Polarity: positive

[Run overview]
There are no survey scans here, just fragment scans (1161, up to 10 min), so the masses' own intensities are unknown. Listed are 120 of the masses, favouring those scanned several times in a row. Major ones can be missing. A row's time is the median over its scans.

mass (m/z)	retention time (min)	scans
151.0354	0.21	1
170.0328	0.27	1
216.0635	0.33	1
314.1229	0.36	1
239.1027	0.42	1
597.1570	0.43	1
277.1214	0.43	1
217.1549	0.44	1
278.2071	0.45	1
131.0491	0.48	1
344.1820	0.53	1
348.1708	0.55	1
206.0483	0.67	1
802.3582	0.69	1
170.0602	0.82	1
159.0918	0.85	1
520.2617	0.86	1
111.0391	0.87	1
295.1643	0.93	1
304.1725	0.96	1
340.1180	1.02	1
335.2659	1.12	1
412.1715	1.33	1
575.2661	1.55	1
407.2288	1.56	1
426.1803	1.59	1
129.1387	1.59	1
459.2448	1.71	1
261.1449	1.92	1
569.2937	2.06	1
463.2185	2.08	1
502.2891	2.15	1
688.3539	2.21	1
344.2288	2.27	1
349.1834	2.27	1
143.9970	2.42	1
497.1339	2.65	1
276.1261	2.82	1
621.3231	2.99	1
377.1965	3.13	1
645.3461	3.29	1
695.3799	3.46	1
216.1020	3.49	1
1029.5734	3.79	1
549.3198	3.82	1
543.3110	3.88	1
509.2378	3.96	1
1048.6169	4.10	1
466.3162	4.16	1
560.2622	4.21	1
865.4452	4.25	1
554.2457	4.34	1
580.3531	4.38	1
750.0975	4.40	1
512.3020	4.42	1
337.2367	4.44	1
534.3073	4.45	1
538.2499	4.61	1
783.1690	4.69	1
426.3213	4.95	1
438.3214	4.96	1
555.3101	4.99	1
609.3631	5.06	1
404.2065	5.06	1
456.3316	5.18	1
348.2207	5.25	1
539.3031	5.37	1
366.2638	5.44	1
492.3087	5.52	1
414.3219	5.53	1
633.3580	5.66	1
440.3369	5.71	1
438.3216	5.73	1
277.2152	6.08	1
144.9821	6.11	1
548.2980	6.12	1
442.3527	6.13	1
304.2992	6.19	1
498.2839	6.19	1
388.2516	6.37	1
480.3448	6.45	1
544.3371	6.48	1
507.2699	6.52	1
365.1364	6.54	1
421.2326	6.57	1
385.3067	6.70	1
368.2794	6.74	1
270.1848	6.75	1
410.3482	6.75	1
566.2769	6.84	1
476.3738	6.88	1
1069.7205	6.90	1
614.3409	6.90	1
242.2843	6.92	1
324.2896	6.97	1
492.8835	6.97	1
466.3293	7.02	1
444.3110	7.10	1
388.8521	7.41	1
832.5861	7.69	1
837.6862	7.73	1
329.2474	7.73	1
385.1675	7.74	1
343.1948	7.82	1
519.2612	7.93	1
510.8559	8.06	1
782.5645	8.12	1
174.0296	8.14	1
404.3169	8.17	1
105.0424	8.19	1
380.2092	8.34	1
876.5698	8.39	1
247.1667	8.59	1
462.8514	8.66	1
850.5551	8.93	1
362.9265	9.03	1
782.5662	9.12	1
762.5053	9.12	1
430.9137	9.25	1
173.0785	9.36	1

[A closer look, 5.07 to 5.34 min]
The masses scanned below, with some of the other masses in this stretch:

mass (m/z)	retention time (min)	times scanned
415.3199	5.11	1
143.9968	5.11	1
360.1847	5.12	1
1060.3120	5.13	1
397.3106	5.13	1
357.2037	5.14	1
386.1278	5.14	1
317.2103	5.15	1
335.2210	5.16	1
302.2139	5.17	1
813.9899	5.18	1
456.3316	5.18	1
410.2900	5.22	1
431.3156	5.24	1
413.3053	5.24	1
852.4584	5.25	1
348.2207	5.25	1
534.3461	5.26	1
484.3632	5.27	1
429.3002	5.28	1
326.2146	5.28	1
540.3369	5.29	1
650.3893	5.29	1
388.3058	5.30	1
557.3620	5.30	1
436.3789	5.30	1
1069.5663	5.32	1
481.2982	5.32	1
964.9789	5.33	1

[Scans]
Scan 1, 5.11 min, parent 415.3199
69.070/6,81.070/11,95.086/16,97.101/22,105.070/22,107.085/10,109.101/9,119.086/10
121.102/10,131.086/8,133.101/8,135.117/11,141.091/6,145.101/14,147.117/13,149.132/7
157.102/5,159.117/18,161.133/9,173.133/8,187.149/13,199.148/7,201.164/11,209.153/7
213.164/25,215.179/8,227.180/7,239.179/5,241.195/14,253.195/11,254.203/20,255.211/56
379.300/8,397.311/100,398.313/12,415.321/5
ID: Composition C27H43O3+; not identified further. Confidence 1.00. Class: Steroids and steroid derivatives.
Peak assignments:
- 69.070 = C5H9+
- 81.070 = C6H9+
- 95.086 = C7H11+
- 97.101 = C7H13+
- 105.070 = C8H9+
- 107.085 = C8H11+
- 109.101 = C8H13+
- 119.086 = C9H11+
- 121.102 = C9H13+
- 131.086 = C10H11+
- 133.101 = C10H13+
- 135.117 = C10H15+
- 141.091 = C8H13O2+
- 145.101 = C11H13+
- 147.117 = C11H15+
- 149.132 = C11H17+
- 157.102 = C12H13+
- 159.117 = C12H15+
- 161.133 = C12H17+
- 173.133 = C13H17+
- 187.149 = C14H19+
- 199.148 = C15H19+
- 201.164 = C15H21+
- 209.153 = C13H21O2+
- 213.164 = C16H21+
- 215.179 = C16H23+
- 227.180 = C17H23+
- 239.179 = C18H23+
- 241.195 = C18H25+
- 253.195 = C19H25+
- 254.203 = C19H26+•
- 255.211 = C19H27+
- 379.300 = C27H39O+ loss of 2 H2O
- 397.311 = C27H41O2+ loss of H2O
- 415.321 = C27H43O3+ precursor

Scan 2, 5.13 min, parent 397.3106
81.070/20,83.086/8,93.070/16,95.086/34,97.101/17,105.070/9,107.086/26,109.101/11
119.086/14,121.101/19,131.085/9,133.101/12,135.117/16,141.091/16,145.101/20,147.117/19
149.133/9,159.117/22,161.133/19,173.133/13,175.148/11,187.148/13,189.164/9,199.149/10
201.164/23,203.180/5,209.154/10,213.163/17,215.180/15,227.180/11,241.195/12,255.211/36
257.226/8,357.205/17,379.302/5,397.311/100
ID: Composition C27H41O2+; not identified further. Confidence 1.00. Class: Steroids and steroid derivatives.
Peak assignments:
- 81.070 = C6H9+
- 83.086 = C6H11+
- 93.070 = C7H9+
- 95.086 = C7H11+
- 97.101 = C7H13+
- 105.070 = C8H9+
- 107.086 = C8H11+
- 109.101 = C8H13+
- 119.086 = C9H11+
- 121.101 = C9H13+
- 131.085 = C10H11+
- 133.101 = C10H13+
- 135.117 = C10H15+
- 141.091 = C8H13O2+
- 145.101 = C11H13+
- 147.117 = C11H15+
- 149.133 = C11H17+
- 159.117 = C12H15+
- 161.133 = C12H17+
- 173.133 = C13H17+
- 175.148 = C13H19+
- 187.148 = C14H19+
- 189.164 = C14H21+
- 199.149 = C15H19+
- 201.164 = C15H21+
- 203.180 = C15H23+
- 209.154 = C13H21O2+
- 213.163 = C16H21+
- 215.180 = C16H23+
- 227.180 = C17H23+
- 241.195 = C18H25+
- 255.211 = C19H27+
- 257.226 = C19H29+
- 379.302 = C27H39O+ loss of H2O
- 397.311 = C27H41O2+ precursor

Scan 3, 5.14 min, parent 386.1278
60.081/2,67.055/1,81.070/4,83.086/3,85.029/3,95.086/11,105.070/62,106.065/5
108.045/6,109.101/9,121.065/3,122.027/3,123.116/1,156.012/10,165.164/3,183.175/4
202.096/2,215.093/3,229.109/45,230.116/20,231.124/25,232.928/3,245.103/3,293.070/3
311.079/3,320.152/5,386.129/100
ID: C18H20N5O3S+; most likely C18H19N5O3S as [M+H]+. No structure assigned. Confidence 0.92.
Peak assignments:
- 81.070 = C6H9+
- 83.086 = C6H11+
- 85.029 = C4H5O2+
- 95.086 = C7H11+
- 105.070 = C8H9+
- 106.065 = C7H8N+
- 108.045 = C6H6NO+
- 109.101 = C8H13+
- 121.065 = C8H9O+
- 122.027 = C3H8NO2S+
- 156.012 = C6H6NO2S+
- 215.093 = C11H11N4O+
- 229.109 = C12H13N4O+
- 230.116 = C12H14N4O+•
- 231.124 = C12H15N4O+
- 245.103 = C12H13N4O2+
- 293.070 = C12H13N4O3S+ loss of C6H7N
- 320.152 = C18H18N5O+ loss of H2O2S
- 386.129 = C18H20N5O3S+ precursor

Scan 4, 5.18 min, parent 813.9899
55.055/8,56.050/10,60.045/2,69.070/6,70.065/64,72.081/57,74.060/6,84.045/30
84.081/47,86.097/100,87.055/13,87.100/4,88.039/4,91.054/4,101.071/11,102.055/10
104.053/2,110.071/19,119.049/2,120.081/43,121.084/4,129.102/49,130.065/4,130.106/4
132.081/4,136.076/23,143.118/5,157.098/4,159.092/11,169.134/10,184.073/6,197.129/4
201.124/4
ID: Fragments with one fitting formula: 169.134 C9H17N2O+, 159.092 C10H11N2+, 136.076 C8H10NO+, 129.102 C6H13N2O+, 120.081 C8H10N+, 110.071 C5H8N3+, 102.055 C4H8NO2+, 101.071 C4H9N2O+, 87.055 C3H7N2O+, 86.097 C5H12N+, 84.081 C5H10N+, 84.045 C4H6NO+, 74.060 C3H8NO+, 72.081 C4H10N+, 70.065 C4H8N+, 69.070 C5H9+, 56.050 C3H6N+, 55.055 C4H7+. Commonly read as 136.076 (tyrosine immonium), 120.081 (phenylalanine immonium), 110.071 (histidine immonium), though other structures fit.

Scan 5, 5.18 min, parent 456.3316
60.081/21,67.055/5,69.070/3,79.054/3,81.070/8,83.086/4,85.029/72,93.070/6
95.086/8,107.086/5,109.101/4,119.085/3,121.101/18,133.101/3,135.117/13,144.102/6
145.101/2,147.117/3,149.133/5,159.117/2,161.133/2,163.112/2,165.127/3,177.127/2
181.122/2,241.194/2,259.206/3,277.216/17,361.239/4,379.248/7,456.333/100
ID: [M+H]+ of CAR 18:2;O2, C25H45NO6 (rule-based lipid annotation).
Peak assignments:
- 60.081 = C3H10N+
- 67.055 = C5H7+
- 69.070 = C5H9+
- 81.070 = C6H9+
- 83.086 = C6H11+
- 85.029 = C4H5O2+
- 93.070 = C7H9+
- 95.086 = C7H11+
- 107.086 = C8H11+
- 109.101 = C8H13+
- 121.101 = C9H13+
- 133.101 = C10H13+
- 135.117 = C10H15+
- 144.102 = C7H14NO2+
- 147.117 = C11H15+
- 149.133 = C11H17+
- 165.127 = C11H17O+
- 277.216 = C18H29O2+
- 361.239 = C22H33O4+
- 379.248 = C22H35O5+
- 456.333 = C25H46NO6+ precursor

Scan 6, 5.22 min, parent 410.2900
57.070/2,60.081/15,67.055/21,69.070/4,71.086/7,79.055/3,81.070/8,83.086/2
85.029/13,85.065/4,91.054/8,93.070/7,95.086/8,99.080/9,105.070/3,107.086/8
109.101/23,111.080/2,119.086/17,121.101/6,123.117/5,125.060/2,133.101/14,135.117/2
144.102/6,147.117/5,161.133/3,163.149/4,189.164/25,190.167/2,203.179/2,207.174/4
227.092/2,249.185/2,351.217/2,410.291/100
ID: [M+H]+ of CAR 16:3;O, C23H39NO5 (rule-based lipid annotation).
Peak assignments:
- 57.070 = C4H9+
- 60.081 = C3H10N+
- 67.055 = C5H7+
- 69.070 = C5H9+
- 71.086 = C5H11+
- 79.055 = C6H7+
- 81.070 = C6H9+
- 83.086 = C6H11+
- 85.029 = C4H5O2+
- 85.065 = C5H9O+
- 91.054 = C7H7+
- 93.070 = C7H9+
- 95.086 = C7H11+
- 99.080 = C6H11O+
- 105.070 = C8H9+
- 107.086 = C8H11+
- 109.101 = C8H13+
- 111.080 = C7H11O+
- 119.086 = C9H11+
- 121.101 = C9H13+
- 123.117 = C9H15+
- 125.060 = C7H9O2+
- 133.101 = C10H13+
- 135.117 = C10H15+
- 144.102 = C7H14NO2+
- 147.117 = C11H15+
- 161.133 = C12H17+
- 163.149 = C12H19+
- 189.164 = C14H21+
- 203.179 = C15H23+
- 207.174 = C14H23O+
- 227.092 = C11H15O5+
- 249.185 = C16H25O2+
- 351.217 = C20H31O5+ loss of C3H9N
- 410.291 = C23H40NO5+ precursor

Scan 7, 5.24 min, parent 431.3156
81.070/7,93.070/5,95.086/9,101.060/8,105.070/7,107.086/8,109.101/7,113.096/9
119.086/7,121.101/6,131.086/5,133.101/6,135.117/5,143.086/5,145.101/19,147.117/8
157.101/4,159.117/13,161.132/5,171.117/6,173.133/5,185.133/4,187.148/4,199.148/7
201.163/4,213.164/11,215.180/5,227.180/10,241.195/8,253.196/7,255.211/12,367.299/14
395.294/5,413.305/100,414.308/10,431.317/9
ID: Composition C27H43O4+; not identified further. Confidence 1.00. Class: Steroids and steroid derivatives.
Peak assignments:
- 81.070 = C6H9+
- 93.070 = C7H9+
- 95.086 = C7H11+
- 101.060 = C5H9O2+
- 105.070 = C8H9+
- 107.086 = C8H11+
- 109.101 = C8H13+
- 113.096 = C7H13O+
- 119.086 = C9H11+
- 121.101 = C9H13+
- 131.086 = C10H11+
- 133.101 = C10H13+
- 135.117 = C10H15+
- 143.086 = C11H11+
- 145.101 = C11H13+
- 147.117 = C11H15+
- 157.101 = C12H13+
- 159.117 = C12H15+
- 161.132 = C12H17+
- 171.117 = C13H15+
- 173.133 = C13H17+
- 199.148 = C15H19+
- 201.163 = C15H21+
- 213.164 = C16H21+
- 215.180 = C16H23+
- 227.180 = C17H23+
- 241.195 = C18H25+
- 253.196 = C19H25+
- 255.211 = C19H27+
- 367.299 = C26H39O+ loss of CH2O2 + H2O
- 395.294 = C27H39O2+ loss of 2 H2O
- 413.305 = C27H41O3+ loss of H2O
- 431.317 = C27H43O4+ precursor

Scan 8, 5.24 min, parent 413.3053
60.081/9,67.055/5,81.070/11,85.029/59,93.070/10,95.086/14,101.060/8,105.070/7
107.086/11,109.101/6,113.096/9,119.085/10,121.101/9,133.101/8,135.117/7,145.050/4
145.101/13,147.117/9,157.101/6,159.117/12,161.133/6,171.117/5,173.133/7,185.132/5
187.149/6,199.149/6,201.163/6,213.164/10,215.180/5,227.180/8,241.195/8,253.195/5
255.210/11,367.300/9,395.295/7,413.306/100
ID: Tentative composition C27H41O3+. Confidence 0.87.
Peak assignments:
- 67.055 = C5H7+
- 81.070 = C6H9+
- 85.029 = C4H5O2+
- 93.070 = C7H9+
- 95.086 = C7H11+
- 101.060 = C5H9O2+
- 105.070 = C8H9+
- 107.086 = C8H11+
- 109.101 = C8H13+
- 113.096 = C7H13O+
- 119.085 = C9H11+
- 121.101 = C9H13+
- 133.101 = C10H13+
- 135.117 = C10H15+
- 145.101 = C11H13+
- 147.117 = C11H15+
- 157.101 = C12H13+
- 159.117 = C12H15+
- 161.133 = C12H17+
- 171.117 = C13H15+
- 173.133 = C13H17+
- 185.132 = C14H17+
- 187.149 = C14H19+
- 199.149 = C15H19+
- 201.163 = C15H21+
- 213.164 = C16H21+
- 215.180 = C16H23+
- 227.180 = C17H23+
- 241.195 = C18H25+
- 253.195 = C19H25+
- 255.210 = C19H27+
- 367.300 = C26H39O+ loss of CH2O2
- 395.295 = C27H39O2+ loss of H2O
- 413.306 = C27H41O3+ precursor

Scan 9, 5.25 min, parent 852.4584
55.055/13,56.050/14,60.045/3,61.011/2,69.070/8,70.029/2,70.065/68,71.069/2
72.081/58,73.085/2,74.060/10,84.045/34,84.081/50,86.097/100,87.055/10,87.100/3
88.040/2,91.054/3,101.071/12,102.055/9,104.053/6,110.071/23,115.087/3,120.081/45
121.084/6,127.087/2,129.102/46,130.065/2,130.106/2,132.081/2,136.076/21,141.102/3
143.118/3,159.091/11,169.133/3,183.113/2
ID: Fragments with one fitting formula: 159.091 C10H11N2+, 136.076 C8H10NO+, 129.102 C6H13N2O+, 120.081 C8H10N+, 110.071 C5H8N3+, 102.055 C4H8NO2+, 101.071 C4H9N2O+, 87.055 C3H7N2O+, 86.097 C5H12N+, 84.081 C5H10N+, 84.045 C4H6NO+, 74.060 C3H8NO+, 72.081 C4H10N+, 70.065 C4H8N+, 69.070 C5H9+, 56.050 C3H6N+, 55.055 C4H7+. Commonly read as 136.076 (tyrosine immonium), 120.081 (phenylalanine immonium), 110.071 (histidine immonium), though other structures fit.

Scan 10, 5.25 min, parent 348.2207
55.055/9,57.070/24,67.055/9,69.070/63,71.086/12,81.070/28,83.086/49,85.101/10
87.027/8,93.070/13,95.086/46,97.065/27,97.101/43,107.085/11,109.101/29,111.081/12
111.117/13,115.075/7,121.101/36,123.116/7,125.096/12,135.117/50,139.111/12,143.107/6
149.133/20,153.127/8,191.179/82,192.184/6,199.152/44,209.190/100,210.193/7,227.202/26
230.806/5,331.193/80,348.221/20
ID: Composition C17H34NO4S+; not identified further. Confidence 0.99.
Peak assignments:
- 55.055 = C4H7+
- 57.070 = C4H9+
- 67.055 = C5H7+
- 69.070 = C5H9+
- 71.086 = C5H11+
- 81.070 = C6H9+
- 83.086 = C6H11+
- 85.101 = C6H13+
- 87.027 = C4H7S+
- 93.070 = C7H9+
- 95.086 = C7H11+
- 97.065 = C6H9O+
- 97.101 = C7H13+
- 107.085 = C8H11+
- 109.101 = C8H13+
- 111.081 = C7H11O+
- 111.117 = C8H15+
- 115.075 = C6H11O2+
- 121.101 = C9H13+
- 123.116 = C9H15+
- 125.096 = C8H13O+
- 135.117 = C10H15+
- 139.111 = C9H15O+
- 143.107 = C8H15O2+
- 149.133 = C11H17+
- 153.127 = C10H17O+
- 191.179 = C14H23+
- 199.152 = C12H23S+
- 209.190 = C14H25O+
- 227.202 = C14H27O2+
- 331.193 = C17H31O4S+ loss of NH3
- 348.221 = C17H34NO4S+ precursor

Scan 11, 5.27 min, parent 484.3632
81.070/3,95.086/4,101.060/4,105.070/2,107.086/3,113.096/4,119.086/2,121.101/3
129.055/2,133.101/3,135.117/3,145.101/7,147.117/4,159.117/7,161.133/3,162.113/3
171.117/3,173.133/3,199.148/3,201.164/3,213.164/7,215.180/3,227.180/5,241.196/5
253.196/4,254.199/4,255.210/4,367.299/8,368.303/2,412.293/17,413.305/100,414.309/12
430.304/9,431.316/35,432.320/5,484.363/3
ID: Level 3: related to the [M+NH4]+ ion of trihydroxycholestanoic acid, CC(CCCC(C)C1CCC2C3C(O)CC4CC(O)CCC4(C)C3CC(O)C12C)C(=O)O, with +O (+15.9949 Da). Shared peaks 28, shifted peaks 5. That gives C27H46O6 ([M+NH4]+). Most simply an extra oxygen (hydroxylated or oxidized form), position undetermined. The formula is firmer than the structure.
Peak assignments:
- 81.070 = C6H9+
- 95.086 = C7H11+
- 105.070 = C8H9+
- 107.086 = C8H11+
- 113.096 = C7H13O+
- 119.086 = C9H11+
- 121.101 = C9H13+
- 133.101 = C10H13+
- 135.117 = C10H15+
- 145.101 = C11H13+
- 147.117 = C11H15+
- 159.117 = C12H15+
- 161.133 = C12H17+
- 171.117 = C13H15+
- 173.133 = C13H17+
- 199.148 = C15H19+
- 201.164 = C15H21+
- 213.164 = C16H21+
- 215.180 = C16H23+
- 227.180 = C17H23+
- 241.196 = C18H25+
- 253.196 = C19H25+
- 255.210 = C19H27+
- 413.305 = C27H41O3+
- 431.316 = C27H43O4+ loss of 2 H2O + NH3
- 484.363 = C27H50NO6+ precursor

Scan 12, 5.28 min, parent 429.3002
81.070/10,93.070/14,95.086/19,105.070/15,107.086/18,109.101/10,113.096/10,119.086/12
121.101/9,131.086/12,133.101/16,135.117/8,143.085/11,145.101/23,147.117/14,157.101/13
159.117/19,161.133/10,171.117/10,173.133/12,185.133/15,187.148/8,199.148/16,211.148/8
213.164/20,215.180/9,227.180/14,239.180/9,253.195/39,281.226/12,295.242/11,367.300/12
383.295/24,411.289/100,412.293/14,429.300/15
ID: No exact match. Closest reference: Varanic acid, CC(CCC(O)C(C)C(=O)O)C1CCC2C3C(O)CC4CC(O)CCC4(C)C3CC(O)C12C ([M+H-2H2O]+ 431.3156), shifted by -2.0157 (-H2). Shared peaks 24, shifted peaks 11. Ion formula C27H41O4+. The formula is firmer than the structure.
Peak assignments:
- 105.070 = C8H9+
- 107.086 = C8H11+
- 109.101 = C8H13+
- 119.086 = C9H11+
- 121.101 = C9H13+
- 131.086 = C10H11+
- 133.101 = C10H13+
- 135.117 = C10H15+
- 143.085 = C11H11+
- 145.101 = C11H13+
- 147.117 = C11H15+
- 157.101 = C12H13+
- 159.117 = C12H15+
- 161.133 = C12H17+
- 171.117 = C13H15+
- 173.133 = C13H17+
- 185.133 = C14H17+
- 187.148 = C14H19+
- 199.148 = C15H19+
- 211.148 = C16H19+
- 213.164 = C16H21+
- 215.180 = C16H23+
- 227.180 = C17H23+
- 239.180 = C18H23+
- 253.195 = C19H25+
- 281.226 = C21H29+
- 295.242 = C22H31+
- 367.300 = C26H39O+ loss of CH2O3
- 411.289 = C27H39O3+ loss of H2O
- 429.300 = C27H41O4+ precursor

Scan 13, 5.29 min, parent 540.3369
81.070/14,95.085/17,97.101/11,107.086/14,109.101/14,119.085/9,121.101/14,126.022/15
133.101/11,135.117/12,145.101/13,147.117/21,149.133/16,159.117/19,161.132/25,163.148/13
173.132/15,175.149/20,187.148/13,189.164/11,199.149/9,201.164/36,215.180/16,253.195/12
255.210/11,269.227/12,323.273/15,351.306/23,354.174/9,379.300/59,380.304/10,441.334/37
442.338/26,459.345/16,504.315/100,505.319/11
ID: Tentative composition C29H50NO6S+. This ion alone may not settle the call. Confidence 0.65.
Peak assignments:
- 81.070 = C6H9+
- 95.085 = C7H11+
- 97.101 = C7H13+
- 107.086 = C8H11+
- 109.101 = C8H13+
- 119.085 = C9H11+
- 121.101 = C9H13+
- 126.022 = C2H8NO3S+
- 133.101 = C10H13+
- 135.117 = C10H15+
- 145.101 = C11H13+
- 147.117 = C11H15+
- 149.133 = C11H17+
- 159.117 = C12H15+
- 161.132 = C12H17+
- 163.148 = C12H19+
- 173.132 = C13H17+
- 175.149 = C13H19+
- 187.148 = C14H19+
- 189.164 = C14H21+
- 199.149 = C15H19+
- 201.164 = C15H21+
- 215.180 = C16H23+
- 253.195 = C19H25+
- 255.210 = C19H27+
- 269.227 = C20H29+
- 323.273 = C24H35+
- 351.306 = C26H39+
- 354.174 = C18H28NO4S+
- 379.300 = C27H39O+
- 459.345 = C29H47O4+ loss of H3NO2S
- 504.315 = C29H46NO4S+ loss of 2 H2O

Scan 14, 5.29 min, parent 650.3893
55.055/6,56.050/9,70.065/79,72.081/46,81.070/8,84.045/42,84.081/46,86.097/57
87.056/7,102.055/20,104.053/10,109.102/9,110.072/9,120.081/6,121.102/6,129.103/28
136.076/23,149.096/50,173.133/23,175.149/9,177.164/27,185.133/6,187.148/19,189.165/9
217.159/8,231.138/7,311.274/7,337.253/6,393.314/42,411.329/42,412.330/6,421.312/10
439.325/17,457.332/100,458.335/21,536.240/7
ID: Composition C35H56NO10+; not identified further. Confidence 0.97.
Peak assignments:
- 55.055 = C4H7+
- 81.070 = C6H9+
- 109.102 = C8H13+
- 121.102 = C9H13+
- 149.096 = C10H13O+
- 173.133 = C13H17+
- 175.149 = C13H19+
- 177.164 = C13H21+
- 185.133 = C14H17+
- 187.148 = C14H19+
- 189.165 = C14H21+
- 217.159 = C15H21O+
- 231.138 = C15H19O2+
- 311.274 = C23H35+
- 337.253 = C24H33O+
- 393.314 = C28H41O+
- 421.312 = C29H41O2+
- 439.325 = C22H47O8+
- 457.332 = C29H45O4+

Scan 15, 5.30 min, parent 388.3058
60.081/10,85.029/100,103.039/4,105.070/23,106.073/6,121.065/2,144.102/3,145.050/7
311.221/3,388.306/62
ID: acylcarnitine; CAR 14:0;O; C21H41NO5; [M+H]+.
Peak assignments:
- 60.081 = C3H10N+
- 85.029 = C4H5O2+
- 105.070 = C8H9+
- 145.050 = C6H9O4+
- 388.306 = C21H42NO5+ precursor

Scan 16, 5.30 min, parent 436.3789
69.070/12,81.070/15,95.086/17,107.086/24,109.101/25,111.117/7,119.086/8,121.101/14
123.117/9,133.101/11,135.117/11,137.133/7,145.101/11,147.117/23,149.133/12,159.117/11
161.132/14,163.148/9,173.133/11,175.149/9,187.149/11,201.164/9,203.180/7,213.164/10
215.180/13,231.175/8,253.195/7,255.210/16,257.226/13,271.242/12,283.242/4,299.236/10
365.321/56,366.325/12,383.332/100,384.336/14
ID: Composition C27H50NO3+; not identified further. Confidence 1.00.
Peak assignments:
- 69.070 = C5H9+
- 81.070 = C6H9+
- 95.086 = C7H11+
- 107.086 = C8H11+
- 109.101 = C8H13+
- 111.117 = C8H15+
- 119.086 = C9H11+
- 121.101 = C9H13+
- 123.117 = C9H15+
- 133.101 = C10H13+
- 135.117 = C10H15+
- 137.133 = C10H17+
- 145.101 = C11H13+
- 147.117 = C11H15+
- 149.133 = C11H17+
- 159.117 = C12H15+
- 161.132 = C12H17+
- 163.148 = C12H19+
- 173.133 = C13H17+
- 175.149 = C13H19+
- 187.149 = C14H19+
- 201.164 = C15H21+
- 203.180 = C15H23+
- 213.164 = C16H21+
- 215.180 = C16H23+
- 231.175 = C16H23O+
- 365.321 = C27H41+
- 383.332 = C27H43O+ loss of 2 H2O + NH3
Chance of each structure for C27H46O3 [M+NH4]+:
- CC(C)=CCCC(C)C1CCC2C3C(O)CC4CC(O)CCC4(C)C3CC(O)C12C 0.16
- other 0.84

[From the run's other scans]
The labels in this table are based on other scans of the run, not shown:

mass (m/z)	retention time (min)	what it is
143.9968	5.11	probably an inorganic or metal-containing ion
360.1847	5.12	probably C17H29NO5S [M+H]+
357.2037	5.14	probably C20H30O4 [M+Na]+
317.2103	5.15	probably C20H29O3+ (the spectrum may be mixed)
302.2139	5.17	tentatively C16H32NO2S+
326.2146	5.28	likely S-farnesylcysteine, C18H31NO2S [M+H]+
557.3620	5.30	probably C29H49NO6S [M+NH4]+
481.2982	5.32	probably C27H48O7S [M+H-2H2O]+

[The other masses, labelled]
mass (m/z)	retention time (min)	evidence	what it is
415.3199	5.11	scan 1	C27H43O3+
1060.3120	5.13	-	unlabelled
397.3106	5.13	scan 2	C27H41O2+
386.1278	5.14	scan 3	probably C18H19N5O3S [M+H]+
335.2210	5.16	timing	probably [M+H]+ of the molecule that gives 357.2037 (C20H30O4)
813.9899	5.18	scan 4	unlabelled
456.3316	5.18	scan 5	CAR 18:2;O2, C25H45NO6 [M+H]+
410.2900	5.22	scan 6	CAR 16:3;O, C23H39NO5 [M+H]+
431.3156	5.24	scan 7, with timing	probably [M+H-2H2O]+ of the molecule that gives 484.3632 (C27H46O6)
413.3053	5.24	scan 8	tentatively C27H41O3+
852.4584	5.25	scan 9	unlabelled
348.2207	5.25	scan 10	C17H34NO4S+
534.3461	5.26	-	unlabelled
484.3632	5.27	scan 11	probably C27H46O6 [M+NH4]+
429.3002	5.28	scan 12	C27H41O4+
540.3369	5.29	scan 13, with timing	probably [M+H]+ of the molecule that gives 557.3620 (C29H49NO6S)
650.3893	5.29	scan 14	C35H56NO10+
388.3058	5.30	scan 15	CAR 14:0;O, C21H41NO5 [M+H]+
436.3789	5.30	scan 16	C27H50NO3+
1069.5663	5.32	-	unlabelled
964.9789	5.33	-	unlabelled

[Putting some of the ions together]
- At 5.14 min, 2 masses probably come from one molecule, C20H30O4: 357.2037 [M+Na]+ and 335.2210 [M+H]+.
- At 5.27 min, 2 masses probably come from one molecule, C27H46O6: 484.3632 [M+NH4]+ and 431.3156 [M+H-2H2O]+.
- At 5.30 min, 2 masses probably come from one molecule, C29H49NO6S: 557.3620 [M+NH4]+ and 540.3369 [M+H]+.